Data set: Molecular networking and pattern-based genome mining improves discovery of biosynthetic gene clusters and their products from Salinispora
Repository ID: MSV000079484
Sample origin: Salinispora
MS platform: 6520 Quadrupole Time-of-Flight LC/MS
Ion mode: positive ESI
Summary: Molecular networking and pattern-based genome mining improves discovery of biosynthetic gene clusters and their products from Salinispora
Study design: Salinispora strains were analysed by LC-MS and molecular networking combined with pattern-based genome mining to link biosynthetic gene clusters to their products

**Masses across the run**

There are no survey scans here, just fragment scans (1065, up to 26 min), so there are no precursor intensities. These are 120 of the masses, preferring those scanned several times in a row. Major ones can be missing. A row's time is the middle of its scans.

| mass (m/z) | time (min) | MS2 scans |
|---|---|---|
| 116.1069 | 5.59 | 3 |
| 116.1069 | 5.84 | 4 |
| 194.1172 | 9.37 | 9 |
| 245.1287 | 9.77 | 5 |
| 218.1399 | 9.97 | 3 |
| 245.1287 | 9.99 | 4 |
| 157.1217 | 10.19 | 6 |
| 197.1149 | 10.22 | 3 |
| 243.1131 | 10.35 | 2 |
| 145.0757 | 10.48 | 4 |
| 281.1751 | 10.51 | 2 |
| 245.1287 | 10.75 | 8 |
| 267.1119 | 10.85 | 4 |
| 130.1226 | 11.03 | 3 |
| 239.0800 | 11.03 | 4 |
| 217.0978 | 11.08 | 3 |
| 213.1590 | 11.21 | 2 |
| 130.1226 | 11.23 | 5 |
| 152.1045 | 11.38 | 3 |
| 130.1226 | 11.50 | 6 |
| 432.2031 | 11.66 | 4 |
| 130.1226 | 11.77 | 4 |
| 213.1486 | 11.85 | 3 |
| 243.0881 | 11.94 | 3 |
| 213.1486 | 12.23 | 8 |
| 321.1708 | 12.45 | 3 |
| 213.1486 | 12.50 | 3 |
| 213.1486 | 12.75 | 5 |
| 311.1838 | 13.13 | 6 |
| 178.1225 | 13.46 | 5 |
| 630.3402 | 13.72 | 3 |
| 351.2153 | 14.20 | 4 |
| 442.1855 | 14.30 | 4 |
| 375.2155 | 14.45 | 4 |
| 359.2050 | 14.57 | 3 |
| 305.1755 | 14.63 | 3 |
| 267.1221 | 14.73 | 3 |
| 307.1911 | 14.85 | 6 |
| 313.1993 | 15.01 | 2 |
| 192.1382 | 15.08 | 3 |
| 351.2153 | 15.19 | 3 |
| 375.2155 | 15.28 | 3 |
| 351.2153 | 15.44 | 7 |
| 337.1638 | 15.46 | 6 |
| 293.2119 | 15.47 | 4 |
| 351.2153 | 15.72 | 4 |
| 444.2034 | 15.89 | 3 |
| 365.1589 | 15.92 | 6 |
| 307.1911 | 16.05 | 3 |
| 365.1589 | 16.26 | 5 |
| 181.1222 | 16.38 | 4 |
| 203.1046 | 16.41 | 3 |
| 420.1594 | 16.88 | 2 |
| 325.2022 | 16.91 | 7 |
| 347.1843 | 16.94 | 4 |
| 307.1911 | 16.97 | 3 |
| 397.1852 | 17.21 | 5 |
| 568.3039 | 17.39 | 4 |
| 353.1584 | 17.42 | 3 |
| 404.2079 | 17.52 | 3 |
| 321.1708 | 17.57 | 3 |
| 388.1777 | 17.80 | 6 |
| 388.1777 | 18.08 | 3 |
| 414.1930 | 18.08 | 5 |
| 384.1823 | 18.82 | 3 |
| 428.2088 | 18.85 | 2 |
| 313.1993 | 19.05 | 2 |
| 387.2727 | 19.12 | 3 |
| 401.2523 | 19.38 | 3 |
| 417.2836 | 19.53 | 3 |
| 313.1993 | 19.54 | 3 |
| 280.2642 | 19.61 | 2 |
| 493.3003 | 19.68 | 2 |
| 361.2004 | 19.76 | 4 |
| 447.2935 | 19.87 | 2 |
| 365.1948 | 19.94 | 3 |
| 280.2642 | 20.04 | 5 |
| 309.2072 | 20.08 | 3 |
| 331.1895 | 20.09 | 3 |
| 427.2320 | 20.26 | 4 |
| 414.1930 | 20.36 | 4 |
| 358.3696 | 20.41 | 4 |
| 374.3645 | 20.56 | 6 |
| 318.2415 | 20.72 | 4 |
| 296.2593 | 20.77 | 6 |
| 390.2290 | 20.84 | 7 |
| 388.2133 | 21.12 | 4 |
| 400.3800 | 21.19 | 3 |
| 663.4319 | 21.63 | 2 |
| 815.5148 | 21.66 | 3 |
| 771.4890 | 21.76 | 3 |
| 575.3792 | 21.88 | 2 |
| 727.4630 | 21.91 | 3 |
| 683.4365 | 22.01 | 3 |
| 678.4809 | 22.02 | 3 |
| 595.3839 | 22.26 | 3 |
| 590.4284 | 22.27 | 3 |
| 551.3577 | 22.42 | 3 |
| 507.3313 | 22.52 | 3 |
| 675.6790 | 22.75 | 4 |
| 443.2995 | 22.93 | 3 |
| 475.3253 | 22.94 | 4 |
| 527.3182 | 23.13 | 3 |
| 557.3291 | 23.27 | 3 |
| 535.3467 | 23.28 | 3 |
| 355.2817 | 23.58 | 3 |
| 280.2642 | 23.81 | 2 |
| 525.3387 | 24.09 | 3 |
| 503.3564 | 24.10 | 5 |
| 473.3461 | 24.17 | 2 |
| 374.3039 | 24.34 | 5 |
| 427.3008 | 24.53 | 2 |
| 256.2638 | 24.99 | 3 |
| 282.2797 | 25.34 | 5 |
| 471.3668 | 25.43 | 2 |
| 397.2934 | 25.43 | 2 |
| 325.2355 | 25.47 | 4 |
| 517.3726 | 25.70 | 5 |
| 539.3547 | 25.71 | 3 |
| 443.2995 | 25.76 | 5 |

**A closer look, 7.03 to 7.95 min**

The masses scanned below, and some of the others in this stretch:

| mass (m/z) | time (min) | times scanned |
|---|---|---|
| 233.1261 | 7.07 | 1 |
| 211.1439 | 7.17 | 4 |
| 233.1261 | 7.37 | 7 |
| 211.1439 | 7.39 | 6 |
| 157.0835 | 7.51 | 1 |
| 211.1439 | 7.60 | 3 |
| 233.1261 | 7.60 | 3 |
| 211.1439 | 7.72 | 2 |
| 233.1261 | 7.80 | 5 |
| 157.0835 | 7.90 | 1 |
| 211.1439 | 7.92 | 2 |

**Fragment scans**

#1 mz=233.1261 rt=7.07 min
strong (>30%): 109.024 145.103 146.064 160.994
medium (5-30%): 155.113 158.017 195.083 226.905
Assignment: Ion formula probably C11H18N2NaO2+. Another ion of the same compound would help confirm this. Some main peaks are unassigned, so the spectrum may be mixed.

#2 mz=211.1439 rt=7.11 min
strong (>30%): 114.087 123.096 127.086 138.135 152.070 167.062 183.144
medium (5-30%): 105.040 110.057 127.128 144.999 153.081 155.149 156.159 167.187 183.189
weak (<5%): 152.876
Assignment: Ion formula probably C11H19N2O2+. This scan alone may not settle the call. Some main peaks are unassigned, so the spectrum may be mixed.

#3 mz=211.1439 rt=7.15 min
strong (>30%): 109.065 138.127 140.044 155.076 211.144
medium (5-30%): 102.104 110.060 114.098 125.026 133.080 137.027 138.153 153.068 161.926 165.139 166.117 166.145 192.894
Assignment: Ion formula probably C11H19N2O2+. Some main peaks are unassigned, so the spectrum may be mixed.

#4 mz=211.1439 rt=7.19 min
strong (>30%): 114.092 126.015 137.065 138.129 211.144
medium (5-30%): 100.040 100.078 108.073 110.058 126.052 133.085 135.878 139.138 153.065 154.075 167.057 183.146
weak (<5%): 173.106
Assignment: Ion formula probably C11H19N2O2+.

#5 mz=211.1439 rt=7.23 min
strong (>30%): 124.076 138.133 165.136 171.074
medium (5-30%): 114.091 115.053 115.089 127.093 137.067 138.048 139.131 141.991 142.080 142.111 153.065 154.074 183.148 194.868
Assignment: Ion formula probably C11H19N2O2+. Some main peaks are unassigned, so the spectrum may be mixed.

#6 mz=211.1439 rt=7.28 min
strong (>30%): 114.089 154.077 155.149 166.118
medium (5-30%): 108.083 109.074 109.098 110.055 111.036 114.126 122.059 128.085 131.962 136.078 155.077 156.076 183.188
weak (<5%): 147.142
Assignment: Ion formula probably C11H19N2O2+. Some main peaks are unassigned, so the spectrum may be mixed.

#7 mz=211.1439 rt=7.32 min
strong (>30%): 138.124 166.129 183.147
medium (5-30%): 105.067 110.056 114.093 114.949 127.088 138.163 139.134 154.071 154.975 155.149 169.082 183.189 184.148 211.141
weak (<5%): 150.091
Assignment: Ion formula probably C11H19N2O2+. Some main peaks are unassigned, so the spectrum may be mixed.

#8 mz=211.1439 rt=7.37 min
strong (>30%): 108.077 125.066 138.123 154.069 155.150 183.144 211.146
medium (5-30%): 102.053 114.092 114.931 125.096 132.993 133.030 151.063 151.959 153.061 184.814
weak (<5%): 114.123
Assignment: Ion formula probably C11H19N2O2+. Some main peaks are unassigned, so the spectrum may be mixed.

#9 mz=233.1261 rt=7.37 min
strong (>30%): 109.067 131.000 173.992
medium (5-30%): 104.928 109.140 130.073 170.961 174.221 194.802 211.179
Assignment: Ion formula C11H18N2NaO2+; adduct and structure open. Another ion of the same compound would help confirm this. Some main peaks are unassigned, so the spectrum may be mixed.

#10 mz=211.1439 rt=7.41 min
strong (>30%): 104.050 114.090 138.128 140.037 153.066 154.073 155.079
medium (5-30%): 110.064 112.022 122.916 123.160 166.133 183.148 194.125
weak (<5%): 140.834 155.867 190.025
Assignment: Ion formula C11H19N2O2+; adduct and structure open.
Peak formulas, by exact mass: 183.148: C10H19N2O+ loss of CO; 153.066: C7H9N2O2+ loss of C4H10; 138.128: C9H16N+ loss of C2H3NO2; 114.090: C6H12NO+ loss of C5H7NO; 104.050: C7H6N+

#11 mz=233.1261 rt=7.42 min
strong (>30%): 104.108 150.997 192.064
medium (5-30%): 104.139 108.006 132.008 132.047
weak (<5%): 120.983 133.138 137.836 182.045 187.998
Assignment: Ion formula C11H18N2NaO2+; adduct and structure open. Another ion of the same compound would help confirm this. Some main peaks are unassigned, so the spectrum may be mixed.

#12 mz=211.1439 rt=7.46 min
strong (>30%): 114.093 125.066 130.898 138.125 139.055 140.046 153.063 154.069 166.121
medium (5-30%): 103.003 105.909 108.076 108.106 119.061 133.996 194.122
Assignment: [M+H]+ of C11H18N2O2; a weak lead is Cyclo(proline-leucine), CC(C)CC1NC(=O)C2CCCN2C1=O or something close to it. Some main peaks are unassigned, so the spectrum may be mixed.

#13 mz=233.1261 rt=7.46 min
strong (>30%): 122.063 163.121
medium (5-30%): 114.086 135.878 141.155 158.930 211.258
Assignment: [M+Na]+ of C11H18N2O2; a weak lead is Cyclo(proline-leucine), CC(C)CC1NC(=O)C2CCCN2C1=O or something close to it. Another ion of the same compound would help confirm this.
Peak formulas, by exact mass: 163.121: C8H16N2Na+ loss of C3H2O2

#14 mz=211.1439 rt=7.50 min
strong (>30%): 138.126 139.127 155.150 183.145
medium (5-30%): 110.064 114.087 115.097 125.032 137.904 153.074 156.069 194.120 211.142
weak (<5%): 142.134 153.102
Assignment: Ion formula probably C11H19N2O2+. Some main peaks are unassigned, so the spectrum may be mixed.

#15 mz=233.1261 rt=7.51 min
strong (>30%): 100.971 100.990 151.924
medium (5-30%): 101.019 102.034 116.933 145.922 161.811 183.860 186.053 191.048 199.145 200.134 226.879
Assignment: Ion formula probably C11H18N2NaO2+. Another ion of the same compound would help confirm this. Some main peaks are unassigned, so the spectrum may be mixed.

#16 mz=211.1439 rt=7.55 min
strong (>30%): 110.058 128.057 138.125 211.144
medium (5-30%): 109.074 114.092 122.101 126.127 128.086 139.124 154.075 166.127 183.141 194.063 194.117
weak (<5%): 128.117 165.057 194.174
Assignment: Ion formula probably C11H19N2O2+.

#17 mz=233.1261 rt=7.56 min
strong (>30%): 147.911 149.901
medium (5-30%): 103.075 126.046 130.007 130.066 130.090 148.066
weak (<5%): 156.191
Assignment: Ion formula probably C11H18N2NaO2+. Another ion of the same compound would help confirm this. Some main peaks are unassigned, so the spectrum may be mixed.

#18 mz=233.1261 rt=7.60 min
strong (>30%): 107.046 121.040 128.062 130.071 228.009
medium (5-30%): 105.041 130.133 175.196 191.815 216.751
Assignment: [M+Na]+ of C11H18N2O2; a weak lead is Cyclo(proline-leucine), CC(C)CC1NC(=O)C2CCCN2C1=O or something close to it. Another ion of the same compound would help confirm this.
Peak formulas, by exact mass: 121.040: C6H5N2O+; 107.046: C5H8NaO+ loss of C6H10N2O; 105.041: C4H6N2Na+ loss of C7H12O2

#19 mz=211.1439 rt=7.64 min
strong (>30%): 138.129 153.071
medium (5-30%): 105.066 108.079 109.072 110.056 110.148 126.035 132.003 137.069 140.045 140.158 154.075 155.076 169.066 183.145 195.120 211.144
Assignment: [M+H]+ of C11H18N2O2; a weak lead is Cyclo(proline-leucine), CC(C)CC1NC(=O)C2CCCN2C1=O or something close to it.

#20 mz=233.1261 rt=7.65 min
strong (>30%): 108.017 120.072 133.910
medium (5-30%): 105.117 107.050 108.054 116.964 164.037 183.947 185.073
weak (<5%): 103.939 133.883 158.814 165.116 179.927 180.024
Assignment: Ion formula probably C11H18N2NaO2+. Another ion of the same compound would help confirm this. Some main peaks are unassigned, so the spectrum may be mixed.

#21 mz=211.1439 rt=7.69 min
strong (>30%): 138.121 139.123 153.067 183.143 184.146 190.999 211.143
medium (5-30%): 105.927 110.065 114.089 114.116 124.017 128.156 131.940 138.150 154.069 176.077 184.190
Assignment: Ion formula C11H19N2O2+; adduct and structure open. This scan alone may not settle the call. Some main peaks are unassigned, so the spectrum may be mixed.

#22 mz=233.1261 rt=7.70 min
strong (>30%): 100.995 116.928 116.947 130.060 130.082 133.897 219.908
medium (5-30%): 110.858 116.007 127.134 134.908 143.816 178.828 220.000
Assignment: Ion formula probably C11H18N2NaO2+. Another ion of the same compound would help confirm this. Some main peaks are unassigned, so the spectrum may be mixed.

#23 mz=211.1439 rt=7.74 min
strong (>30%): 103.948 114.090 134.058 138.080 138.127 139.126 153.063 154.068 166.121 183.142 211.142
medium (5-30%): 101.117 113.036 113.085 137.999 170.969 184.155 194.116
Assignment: Ion formula C11H19N2O2+; adduct and structure open. Some main peaks are unassigned, so the spectrum may be mixed.

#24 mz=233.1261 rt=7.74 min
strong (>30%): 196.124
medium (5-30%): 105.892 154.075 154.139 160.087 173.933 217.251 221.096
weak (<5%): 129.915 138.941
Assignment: Ion formula C11H18N2NaO2+; adduct and structure open. Another ion of the same compound would help confirm this. Some main peaks are unassigned, so the spectrum may be mixed.

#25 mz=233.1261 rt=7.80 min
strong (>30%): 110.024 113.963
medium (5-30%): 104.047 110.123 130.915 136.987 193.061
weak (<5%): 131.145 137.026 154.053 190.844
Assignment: Likely Cyclo(proline-leucine), CC(C)CC1NC(=O)C2CCCN2C1=O or a close isomer (C11H18N2O2, [M+Na]+). Class: Carboxylic acids and derivatives. Another ion of the same compound would help confirm this.
Peak formulas, by exact mass: 110.024: C5H4NO2+ loss of C6H14NNa; 104.047: C5H7NNa+ loss of C6H11NO2

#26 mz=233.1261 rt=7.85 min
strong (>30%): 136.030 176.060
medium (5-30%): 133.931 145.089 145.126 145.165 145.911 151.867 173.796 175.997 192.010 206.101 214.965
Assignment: Ion formula C11H18N2NaO2+; adduct and structure open. Another ion of the same compound would help confirm this. Some main peaks are unassigned, so the spectrum may be mixed.

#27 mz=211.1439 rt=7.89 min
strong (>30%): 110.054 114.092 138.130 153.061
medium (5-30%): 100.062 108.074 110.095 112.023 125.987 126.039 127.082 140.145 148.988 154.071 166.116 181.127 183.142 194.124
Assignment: [M+H]+ of C11H18N2O2; a weak lead is Cyclo(proline-leucine), CC(C)CC1NC(=O)C2CCCN2C1=O or something close to it. Some main peaks are unassigned, so the spectrum may be mixed.

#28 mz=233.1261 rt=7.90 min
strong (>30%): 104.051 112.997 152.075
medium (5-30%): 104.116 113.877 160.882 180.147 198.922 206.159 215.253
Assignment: Ion formula C11H18N2NaO2+; adduct and structure open. Another ion of the same compound would help confirm this. Some main peaks are unassigned, so the spectrum may be mixed.

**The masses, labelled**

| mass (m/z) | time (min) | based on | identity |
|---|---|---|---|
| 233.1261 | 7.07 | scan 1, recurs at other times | tentatively C11H18N2NaO2+ (the spectrum may be mixed) (perhaps background, or a peak's tail) |
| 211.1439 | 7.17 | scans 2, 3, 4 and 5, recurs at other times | tentatively C11H19N2O2+ (the spectrum may be mixed) (perhaps background, or a peak's tail) |
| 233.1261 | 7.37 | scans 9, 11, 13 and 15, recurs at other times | tentatively Cyclo(proline-leucine) or an isomer, C11H18N2O2 [M+Na]+ (perhaps background, or a peak's tail) |
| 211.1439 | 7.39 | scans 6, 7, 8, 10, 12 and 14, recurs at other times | tentatively Cyclo(proline-leucine) or an isomer, C11H18N2O2 [M+H]+ (the spectrum may be mixed) (perhaps background, or a peak's tail) |
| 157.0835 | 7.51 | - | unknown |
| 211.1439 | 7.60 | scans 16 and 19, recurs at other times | tentatively Cyclo(proline-leucine) or an isomer, C11H18N2O2 [M+H]+ (perhaps background, or a peak's tail) |
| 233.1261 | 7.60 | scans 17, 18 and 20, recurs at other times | tentatively Cyclo(proline-leucine) or an isomer, C11H18N2O2 [M+Na]+ (perhaps background, or a peak's tail) |
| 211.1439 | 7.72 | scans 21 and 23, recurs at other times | probably C11H19N2O2+ (the spectrum may be mixed) (perhaps background, or a peak's tail) |
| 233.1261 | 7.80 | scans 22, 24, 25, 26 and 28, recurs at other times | likely Cyclo(proline-leucine) or an isomer, C11H18N2O2 [M+Na]+ (perhaps background, or a peak's tail) |
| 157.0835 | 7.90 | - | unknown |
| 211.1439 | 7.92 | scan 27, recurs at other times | tentatively Cyclo(proline-leucine) or an isomer, C11H18N2O2 [M+H]+ (the spectrum may be mixed) (perhaps background, or a peak's tail) |